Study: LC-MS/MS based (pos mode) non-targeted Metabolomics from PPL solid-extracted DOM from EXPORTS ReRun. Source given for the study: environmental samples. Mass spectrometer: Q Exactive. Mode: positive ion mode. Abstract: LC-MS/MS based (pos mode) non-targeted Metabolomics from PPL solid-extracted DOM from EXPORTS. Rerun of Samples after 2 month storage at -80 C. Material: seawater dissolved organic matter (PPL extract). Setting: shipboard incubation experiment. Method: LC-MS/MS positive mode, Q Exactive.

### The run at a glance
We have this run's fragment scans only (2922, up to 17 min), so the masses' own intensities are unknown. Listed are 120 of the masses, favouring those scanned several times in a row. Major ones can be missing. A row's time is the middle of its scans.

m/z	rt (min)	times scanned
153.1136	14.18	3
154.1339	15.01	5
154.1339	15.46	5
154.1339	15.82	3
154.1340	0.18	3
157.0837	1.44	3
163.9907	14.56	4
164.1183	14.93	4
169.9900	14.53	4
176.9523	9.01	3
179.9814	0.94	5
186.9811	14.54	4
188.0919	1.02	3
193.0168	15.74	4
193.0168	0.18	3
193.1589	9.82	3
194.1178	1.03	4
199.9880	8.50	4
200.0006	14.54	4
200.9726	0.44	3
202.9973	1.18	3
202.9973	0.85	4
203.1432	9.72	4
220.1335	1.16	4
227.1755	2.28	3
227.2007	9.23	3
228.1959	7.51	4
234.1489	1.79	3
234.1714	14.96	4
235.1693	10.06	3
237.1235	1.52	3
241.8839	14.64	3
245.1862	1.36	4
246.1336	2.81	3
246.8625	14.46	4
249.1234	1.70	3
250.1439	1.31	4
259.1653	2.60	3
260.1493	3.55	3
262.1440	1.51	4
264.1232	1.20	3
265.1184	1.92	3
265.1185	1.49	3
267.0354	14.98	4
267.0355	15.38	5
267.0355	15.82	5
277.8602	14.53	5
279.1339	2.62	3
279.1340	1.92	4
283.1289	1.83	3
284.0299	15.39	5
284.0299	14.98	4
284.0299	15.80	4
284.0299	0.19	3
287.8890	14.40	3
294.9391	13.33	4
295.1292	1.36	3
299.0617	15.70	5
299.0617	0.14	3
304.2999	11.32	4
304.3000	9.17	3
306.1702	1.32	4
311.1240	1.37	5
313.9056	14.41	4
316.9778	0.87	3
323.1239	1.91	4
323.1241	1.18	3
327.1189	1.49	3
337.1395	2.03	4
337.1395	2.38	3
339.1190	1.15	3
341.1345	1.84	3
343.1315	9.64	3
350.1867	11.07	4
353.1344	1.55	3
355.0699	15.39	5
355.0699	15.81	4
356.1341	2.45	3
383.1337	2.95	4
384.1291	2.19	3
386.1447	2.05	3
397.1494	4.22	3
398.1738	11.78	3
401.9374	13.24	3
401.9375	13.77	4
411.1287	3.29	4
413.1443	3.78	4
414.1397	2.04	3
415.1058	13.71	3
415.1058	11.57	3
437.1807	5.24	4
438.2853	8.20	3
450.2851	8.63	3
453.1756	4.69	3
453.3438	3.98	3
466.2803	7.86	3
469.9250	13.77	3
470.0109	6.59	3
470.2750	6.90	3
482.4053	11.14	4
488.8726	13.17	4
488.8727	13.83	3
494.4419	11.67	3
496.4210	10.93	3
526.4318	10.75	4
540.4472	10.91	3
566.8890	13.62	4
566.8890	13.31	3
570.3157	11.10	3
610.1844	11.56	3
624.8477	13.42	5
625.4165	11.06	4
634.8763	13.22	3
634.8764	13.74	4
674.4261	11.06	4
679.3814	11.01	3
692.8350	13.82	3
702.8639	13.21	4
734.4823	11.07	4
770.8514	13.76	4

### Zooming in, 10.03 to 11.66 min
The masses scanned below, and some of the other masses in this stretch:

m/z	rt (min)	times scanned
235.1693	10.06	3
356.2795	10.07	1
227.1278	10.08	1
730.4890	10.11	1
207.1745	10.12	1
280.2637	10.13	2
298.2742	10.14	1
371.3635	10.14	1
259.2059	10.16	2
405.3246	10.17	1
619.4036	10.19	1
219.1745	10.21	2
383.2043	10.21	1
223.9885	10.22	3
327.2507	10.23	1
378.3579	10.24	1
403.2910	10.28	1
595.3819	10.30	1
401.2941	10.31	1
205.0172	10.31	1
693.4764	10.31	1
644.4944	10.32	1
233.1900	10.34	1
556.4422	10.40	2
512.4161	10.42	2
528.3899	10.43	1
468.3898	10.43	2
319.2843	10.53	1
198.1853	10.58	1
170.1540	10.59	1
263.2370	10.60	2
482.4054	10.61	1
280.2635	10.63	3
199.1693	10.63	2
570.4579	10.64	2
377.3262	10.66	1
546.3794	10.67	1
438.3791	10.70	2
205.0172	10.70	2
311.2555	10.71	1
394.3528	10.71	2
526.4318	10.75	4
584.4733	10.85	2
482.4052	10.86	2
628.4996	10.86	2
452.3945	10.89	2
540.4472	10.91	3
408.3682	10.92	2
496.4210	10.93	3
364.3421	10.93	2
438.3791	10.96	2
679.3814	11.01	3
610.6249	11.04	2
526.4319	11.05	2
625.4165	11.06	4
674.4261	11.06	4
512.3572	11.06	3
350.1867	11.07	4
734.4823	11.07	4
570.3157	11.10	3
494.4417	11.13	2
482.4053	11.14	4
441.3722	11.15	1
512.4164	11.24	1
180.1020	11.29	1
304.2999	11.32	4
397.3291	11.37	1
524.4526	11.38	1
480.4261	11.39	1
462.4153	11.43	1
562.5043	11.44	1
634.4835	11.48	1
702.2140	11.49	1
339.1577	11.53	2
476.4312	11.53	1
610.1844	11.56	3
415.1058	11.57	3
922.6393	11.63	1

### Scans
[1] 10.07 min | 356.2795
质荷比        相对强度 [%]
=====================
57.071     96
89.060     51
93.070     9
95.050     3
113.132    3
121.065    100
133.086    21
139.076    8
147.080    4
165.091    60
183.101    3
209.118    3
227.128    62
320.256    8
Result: Assigned product ions: 121.065 C8H9O+, 57.071 C4H9+. [M+NH4]+ of C20H34O4, probably CC(C)(C)CC(C)(C)c1ccc(OCCOCCOCCO)cc1. Estimated probability 0.72. Likely class: Benzene and substituted derivatives.
Ranked candidates for C20H34O4 [M+NH4]+: CC(C)(C)CC(C)(C)c1ccc(OCCOCCOCCO)cc1: 72%; none of these: 28%

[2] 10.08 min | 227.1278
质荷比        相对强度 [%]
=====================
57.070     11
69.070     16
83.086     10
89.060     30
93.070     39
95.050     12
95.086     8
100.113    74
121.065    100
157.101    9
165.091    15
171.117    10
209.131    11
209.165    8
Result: Fragments: 165.091 C10H13O2+, 121.065 C8H9O+, 95.050 C6H7O+, 93.070 C7H9+, 89.060 C4H9O2+, 69.070 C5H9+. [M+H]+ of C12H18O4; best candidate, uncertain: 2-[2-(2-phenoxyethoxy)ethoxy]ethanol, OCCOCCOCCOc1ccccc1. Estimated probability 0.62. Likely class: Phenol ethers.
Ranked candidates for C12H18O4 [M+H]+: 2-[2-(2-phenoxyethoxy)ethoxy]ethanol, OCCOCCOCCOc1ccccc1: 62%; none of these: 38%

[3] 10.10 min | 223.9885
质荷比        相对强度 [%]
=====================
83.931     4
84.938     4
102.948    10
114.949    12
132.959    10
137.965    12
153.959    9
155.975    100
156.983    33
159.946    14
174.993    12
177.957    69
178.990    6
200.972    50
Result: Reads as inorganic or metal-containing ion. Estimated probability 0.80.

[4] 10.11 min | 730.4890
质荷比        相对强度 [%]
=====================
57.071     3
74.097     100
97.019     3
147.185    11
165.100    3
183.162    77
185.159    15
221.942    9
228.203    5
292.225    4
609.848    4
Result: Fragments with one fitting formula: 74.097 C4H12N+. Tentative formulas, best first: C42H68NO9+ 0.40. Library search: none.

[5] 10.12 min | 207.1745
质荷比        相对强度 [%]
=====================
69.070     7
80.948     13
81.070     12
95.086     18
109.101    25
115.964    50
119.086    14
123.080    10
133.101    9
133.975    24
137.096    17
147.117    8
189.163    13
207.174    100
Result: Precursor loses H2O to 189.163. Ion C14H23O+, likely [M+H]+ of C14H22O; structure open. Estimated probability 0.74.

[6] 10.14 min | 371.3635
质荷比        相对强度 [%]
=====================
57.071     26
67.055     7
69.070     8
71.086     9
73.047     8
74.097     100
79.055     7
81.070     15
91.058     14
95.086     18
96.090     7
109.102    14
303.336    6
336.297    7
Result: Assigned ions: 74.097 C4H12N+, 57.071 C4H9+. Best ion formula, uncertain: C22H47N2O2+. Estimated probability 0.86.

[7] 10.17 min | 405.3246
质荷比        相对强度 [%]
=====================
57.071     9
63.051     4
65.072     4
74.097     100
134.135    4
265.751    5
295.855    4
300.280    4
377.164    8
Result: Fragments with one fitting formula: 74.097 C4H12N+, 57.071 C4H9+. No formula scored well. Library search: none.

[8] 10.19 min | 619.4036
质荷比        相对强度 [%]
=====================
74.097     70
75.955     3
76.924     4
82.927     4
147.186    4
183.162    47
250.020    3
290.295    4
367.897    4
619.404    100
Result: Ion formula C30H60NaO11+; adduct and structure open. Another ion of the same compound would help confirm this. Some main peaks are unassigned, so the spectrum may be mixed.

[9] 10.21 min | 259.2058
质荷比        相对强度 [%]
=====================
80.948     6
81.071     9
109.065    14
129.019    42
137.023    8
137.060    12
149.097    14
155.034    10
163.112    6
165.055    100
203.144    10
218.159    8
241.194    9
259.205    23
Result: Fragments: 203.144 C14H19O+, 149.097 C10H13O+, 109.065 C7H9O+. Best ion formula, uncertain: C18H27O+. Some main peaks are unassigned, so the spectrum may be mixed.

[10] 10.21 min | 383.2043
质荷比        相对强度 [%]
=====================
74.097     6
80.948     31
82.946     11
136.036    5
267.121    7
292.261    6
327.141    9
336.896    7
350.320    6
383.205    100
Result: Best ion formula, uncertain: C18H32NaO7+.

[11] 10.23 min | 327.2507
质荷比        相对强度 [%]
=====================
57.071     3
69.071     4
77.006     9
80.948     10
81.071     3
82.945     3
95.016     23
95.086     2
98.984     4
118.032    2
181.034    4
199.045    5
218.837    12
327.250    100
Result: Ion formula C17H36NaO4+; adduct and structure open. Another ion of the same compound would help confirm this.

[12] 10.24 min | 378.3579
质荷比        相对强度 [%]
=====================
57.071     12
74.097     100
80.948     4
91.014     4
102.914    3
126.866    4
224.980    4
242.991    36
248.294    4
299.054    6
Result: Fragments with one fitting formula: 74.097 C4H12N+, 57.071 C4H9+. No formula scored well. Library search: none.

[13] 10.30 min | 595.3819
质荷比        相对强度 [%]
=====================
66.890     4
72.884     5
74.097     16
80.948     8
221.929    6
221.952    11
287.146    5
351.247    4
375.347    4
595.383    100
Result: Ion formula C31H56NaO9+; adduct and structure open. Another ion of the same compound would help confirm this.

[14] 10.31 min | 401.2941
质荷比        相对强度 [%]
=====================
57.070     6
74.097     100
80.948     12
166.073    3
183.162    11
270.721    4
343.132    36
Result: Fragments with one fitting formula: 74.097 C4H12N+, 57.070 C4H9+. No formula scored well. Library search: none.

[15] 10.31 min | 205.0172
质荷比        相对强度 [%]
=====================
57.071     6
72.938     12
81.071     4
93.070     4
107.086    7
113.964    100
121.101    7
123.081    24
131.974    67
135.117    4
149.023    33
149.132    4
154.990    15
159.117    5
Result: Reads as inorganic or metal-containing ion. Estimated probability 0.80.

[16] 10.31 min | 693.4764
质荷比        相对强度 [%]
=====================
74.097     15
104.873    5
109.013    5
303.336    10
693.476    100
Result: Best ion formula, uncertain: C34H70NaO12+. Another ion of the same compound would help confirm this.

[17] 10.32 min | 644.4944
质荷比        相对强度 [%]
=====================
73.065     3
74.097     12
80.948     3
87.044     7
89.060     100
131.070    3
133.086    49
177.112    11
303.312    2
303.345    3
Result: Fragment formulas: 177.112 C8H17O4+, 133.086 C6H13O3+, 89.060 C4H9O2+. Tentatively CCCCCCCCCCCCOCCOCCOCCOCCOCCOCCOCCOCCOCCOCCO or a related isomer (C32H66O11, [M+NH4]+). Estimated probability 0.64. Likely class: Organooxygen compounds.

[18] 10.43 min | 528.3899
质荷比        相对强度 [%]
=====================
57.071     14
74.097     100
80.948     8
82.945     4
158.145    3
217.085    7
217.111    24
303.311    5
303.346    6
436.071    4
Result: Best ion formula, uncertain: C29H54NO7+. Another ion of the same compound would help confirm this. Estimated probability 0.62.

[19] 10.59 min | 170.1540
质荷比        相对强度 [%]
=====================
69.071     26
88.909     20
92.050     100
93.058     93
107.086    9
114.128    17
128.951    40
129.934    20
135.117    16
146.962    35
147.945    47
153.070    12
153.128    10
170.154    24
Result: Precursor loses H2O + NH3 to 135.117. Peaks explained: 114.128 C7H16N+, 69.071 C5H9+. Ion C10H20NO+, likely [M+H]+ of C10H19NO; structure open.

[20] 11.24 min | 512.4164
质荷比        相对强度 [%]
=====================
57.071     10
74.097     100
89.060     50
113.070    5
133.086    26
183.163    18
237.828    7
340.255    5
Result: Assigned ions: 133.086 C6H13O3+, 89.060 C4H9O2+, 57.071 C4H9+. Best ion formula, uncertain: C26H58NO8+. Estimated probability 0.89. Likely class: Organooxygen compounds.

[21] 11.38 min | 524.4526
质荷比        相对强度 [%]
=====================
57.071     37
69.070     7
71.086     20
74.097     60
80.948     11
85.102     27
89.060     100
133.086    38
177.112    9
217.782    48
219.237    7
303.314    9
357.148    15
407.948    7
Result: Assigned ions: 85.102 C6H13+, 71.086 C5H11+, 69.070 C5H9+, 57.071 C4H9+. Ion formula C28H62NO7+; adduct and structure open. Estimated probability 0.99. Likely class: Organooxygen compounds.

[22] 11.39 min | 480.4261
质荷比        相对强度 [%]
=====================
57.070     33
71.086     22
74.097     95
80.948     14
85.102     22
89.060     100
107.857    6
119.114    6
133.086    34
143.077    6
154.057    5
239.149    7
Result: Ion formula C26H58NO6+; adduct and structure open. Estimated probability 0.98. Likely class: Organooxygen compounds.

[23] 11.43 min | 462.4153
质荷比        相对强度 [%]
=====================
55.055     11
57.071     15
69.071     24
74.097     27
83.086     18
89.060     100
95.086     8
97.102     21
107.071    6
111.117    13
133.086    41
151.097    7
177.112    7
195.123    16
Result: Fragments: 97.102 C7H13+, 83.086 C6H11+, 69.071 C5H9+. Ion formula C26H56NO5+; adduct and structure open. Estimated probability 0.95. Likely class: Organooxygen compounds.

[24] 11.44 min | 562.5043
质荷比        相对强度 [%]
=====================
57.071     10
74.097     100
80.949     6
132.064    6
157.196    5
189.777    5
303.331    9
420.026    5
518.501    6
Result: Tentative formulas, best first: C32H68NO6+ 0.56. Assuming C32H68NO6+: assigned product ions: 157.196 C11H25+, 57.071 C4H9+. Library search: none.

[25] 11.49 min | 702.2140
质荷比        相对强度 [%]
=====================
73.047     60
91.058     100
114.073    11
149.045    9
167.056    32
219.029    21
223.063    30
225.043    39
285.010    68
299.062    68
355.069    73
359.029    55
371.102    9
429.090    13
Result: Reads as siloxane background ion. Estimated probability 0.95.

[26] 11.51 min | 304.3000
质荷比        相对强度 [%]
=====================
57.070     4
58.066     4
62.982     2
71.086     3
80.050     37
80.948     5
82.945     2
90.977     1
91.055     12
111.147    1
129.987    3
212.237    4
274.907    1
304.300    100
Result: Fragment formulas: 91.055 C7H7+, 80.050 C5H6N+. [M]+ of C21H38N; probably Benzododecinium, CCCCCCCCCCCC[N+](C)(C)Cc1ccccc1 or a near isomer. Estimated probability 0.70.

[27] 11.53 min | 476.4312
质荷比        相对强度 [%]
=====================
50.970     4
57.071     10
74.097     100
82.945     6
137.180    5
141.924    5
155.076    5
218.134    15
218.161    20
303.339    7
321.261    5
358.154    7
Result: Best ion formula, uncertain: C27H58NO5+. A better scan would help confirm this. Estimated probability 0.70.

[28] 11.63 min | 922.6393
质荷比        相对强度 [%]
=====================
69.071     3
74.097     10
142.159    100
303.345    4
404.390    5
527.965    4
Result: Fragments with one fitting formula: 142.159 C9H20N+, 74.097 C4H12N+. No formula scored well. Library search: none.

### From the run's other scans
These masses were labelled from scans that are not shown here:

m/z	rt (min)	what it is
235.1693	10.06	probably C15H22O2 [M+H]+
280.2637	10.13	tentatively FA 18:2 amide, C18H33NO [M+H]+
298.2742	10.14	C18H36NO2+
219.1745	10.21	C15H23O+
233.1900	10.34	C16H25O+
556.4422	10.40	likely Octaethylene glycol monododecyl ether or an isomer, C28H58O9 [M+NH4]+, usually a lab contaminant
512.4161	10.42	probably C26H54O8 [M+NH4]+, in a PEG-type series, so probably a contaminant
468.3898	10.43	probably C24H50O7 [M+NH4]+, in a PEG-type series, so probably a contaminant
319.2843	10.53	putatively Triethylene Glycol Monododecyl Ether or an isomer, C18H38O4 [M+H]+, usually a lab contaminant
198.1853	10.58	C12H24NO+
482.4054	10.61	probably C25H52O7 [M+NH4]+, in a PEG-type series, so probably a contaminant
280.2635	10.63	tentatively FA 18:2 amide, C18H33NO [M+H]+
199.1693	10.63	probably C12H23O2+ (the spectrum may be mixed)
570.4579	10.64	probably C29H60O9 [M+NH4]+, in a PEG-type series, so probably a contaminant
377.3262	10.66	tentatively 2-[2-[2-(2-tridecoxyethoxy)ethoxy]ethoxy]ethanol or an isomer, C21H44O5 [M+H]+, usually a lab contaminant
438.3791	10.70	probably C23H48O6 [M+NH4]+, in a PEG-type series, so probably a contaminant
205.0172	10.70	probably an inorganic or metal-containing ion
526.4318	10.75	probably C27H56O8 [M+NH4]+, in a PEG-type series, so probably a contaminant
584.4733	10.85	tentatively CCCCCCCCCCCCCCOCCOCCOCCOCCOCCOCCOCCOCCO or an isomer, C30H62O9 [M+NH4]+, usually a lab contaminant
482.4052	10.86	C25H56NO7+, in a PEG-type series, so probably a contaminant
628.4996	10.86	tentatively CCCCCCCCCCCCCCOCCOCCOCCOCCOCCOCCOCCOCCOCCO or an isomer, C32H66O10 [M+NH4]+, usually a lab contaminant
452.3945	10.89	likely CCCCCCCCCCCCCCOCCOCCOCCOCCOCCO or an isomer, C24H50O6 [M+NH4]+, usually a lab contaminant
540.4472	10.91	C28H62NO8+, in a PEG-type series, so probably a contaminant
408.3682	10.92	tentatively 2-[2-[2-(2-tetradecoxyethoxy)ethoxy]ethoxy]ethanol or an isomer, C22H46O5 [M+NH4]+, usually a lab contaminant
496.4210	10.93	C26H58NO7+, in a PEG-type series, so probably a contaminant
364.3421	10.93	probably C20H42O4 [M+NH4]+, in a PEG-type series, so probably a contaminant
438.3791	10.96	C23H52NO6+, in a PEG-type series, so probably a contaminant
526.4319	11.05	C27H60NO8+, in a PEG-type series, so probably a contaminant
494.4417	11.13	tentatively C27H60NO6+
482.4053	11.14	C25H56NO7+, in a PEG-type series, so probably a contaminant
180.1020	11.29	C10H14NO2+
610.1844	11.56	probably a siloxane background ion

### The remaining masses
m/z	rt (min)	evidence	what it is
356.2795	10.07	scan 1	likely CC(C)(C)CC(C)(C)c1ccc(OCCOCCOCCO)cc1, C20H34O4 [M+NH4]+, usually a lab contaminant
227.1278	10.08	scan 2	tentatively 2-[2-(2-phenoxyethoxy)ethoxy]ethanol, C12H18O4 [M+H]+, usually a lab contaminant
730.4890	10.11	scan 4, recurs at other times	no label (perhaps background, or a peak's tail)
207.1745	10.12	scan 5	probably C14H22O [M+H]+
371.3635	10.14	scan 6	tentatively C22H47N2O2+
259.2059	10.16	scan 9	tentatively C18H27O+ (the spectrum may be mixed)
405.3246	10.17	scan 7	no label
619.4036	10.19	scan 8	probably C30H60NaO11+ (the spectrum may be mixed)
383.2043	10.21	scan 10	tentatively C18H32NaO7+
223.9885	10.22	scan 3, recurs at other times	probably an inorganic or metal-containing ion (perhaps background, or a peak's tail)
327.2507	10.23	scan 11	probably C17H36NaO4+
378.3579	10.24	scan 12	no label
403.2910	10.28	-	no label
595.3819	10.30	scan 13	probably C31H56NaO9+
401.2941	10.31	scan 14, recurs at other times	no label (perhaps background, or a peak's tail)
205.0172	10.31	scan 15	probably an inorganic or metal-containing ion
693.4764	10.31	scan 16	tentatively C34H70NaO12+
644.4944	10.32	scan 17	tentatively CCCCCCCCCCCCOCCOCCOCCOCCOCCOCCOCCOCCOCCOCCO or an isomer, C32H66O11 [M+NH4]+, usually a lab contaminant
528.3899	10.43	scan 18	tentatively C29H54NO7+
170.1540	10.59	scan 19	probably C10H19NO [M+H]+
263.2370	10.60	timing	probably [M+H-NH3]+ of the molecule that gives 280.2635 (tentatively FA 18:2 amide)
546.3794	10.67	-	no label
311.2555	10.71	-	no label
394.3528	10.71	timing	probably [M+NH4]+ of the molecule that gives 377.3262 (C21H44O5), usually a lab contaminant
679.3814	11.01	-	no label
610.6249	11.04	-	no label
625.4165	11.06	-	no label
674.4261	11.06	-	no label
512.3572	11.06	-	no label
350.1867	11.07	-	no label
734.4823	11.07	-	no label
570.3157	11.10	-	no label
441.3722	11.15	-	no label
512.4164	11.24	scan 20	tentatively C26H58NO8+
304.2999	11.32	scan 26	likely Benzododecinium or an isomer, C21H38N [M]+, usually a lab contaminant
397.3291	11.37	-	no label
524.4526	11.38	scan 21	C28H62NO7+
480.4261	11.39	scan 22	C26H58NO6+
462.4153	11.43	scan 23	C26H56NO5+
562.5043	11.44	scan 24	no label
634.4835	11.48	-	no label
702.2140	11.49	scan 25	probably a siloxane background ion
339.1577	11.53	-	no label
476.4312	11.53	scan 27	tentatively C27H58NO5+
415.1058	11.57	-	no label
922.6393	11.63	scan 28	no label

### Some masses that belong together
- At 10.63 min, 2 masses probably come from one molecule, tentatively FA 18:2 amide (C18H33NO): 280.2635 [M+H]+ and 263.2370 [M+H-NH3]+.
- At 10.66 min, 2 masses probably come from one molecule, tentatively 2-[2-[2-(2-tridecoxyethoxy)ethoxy]ethoxy]ethanol or an isomer (C21H44O5), usually a lab contaminant: 377.3262 [M+H]+ and 394.3528 [M+NH4]+.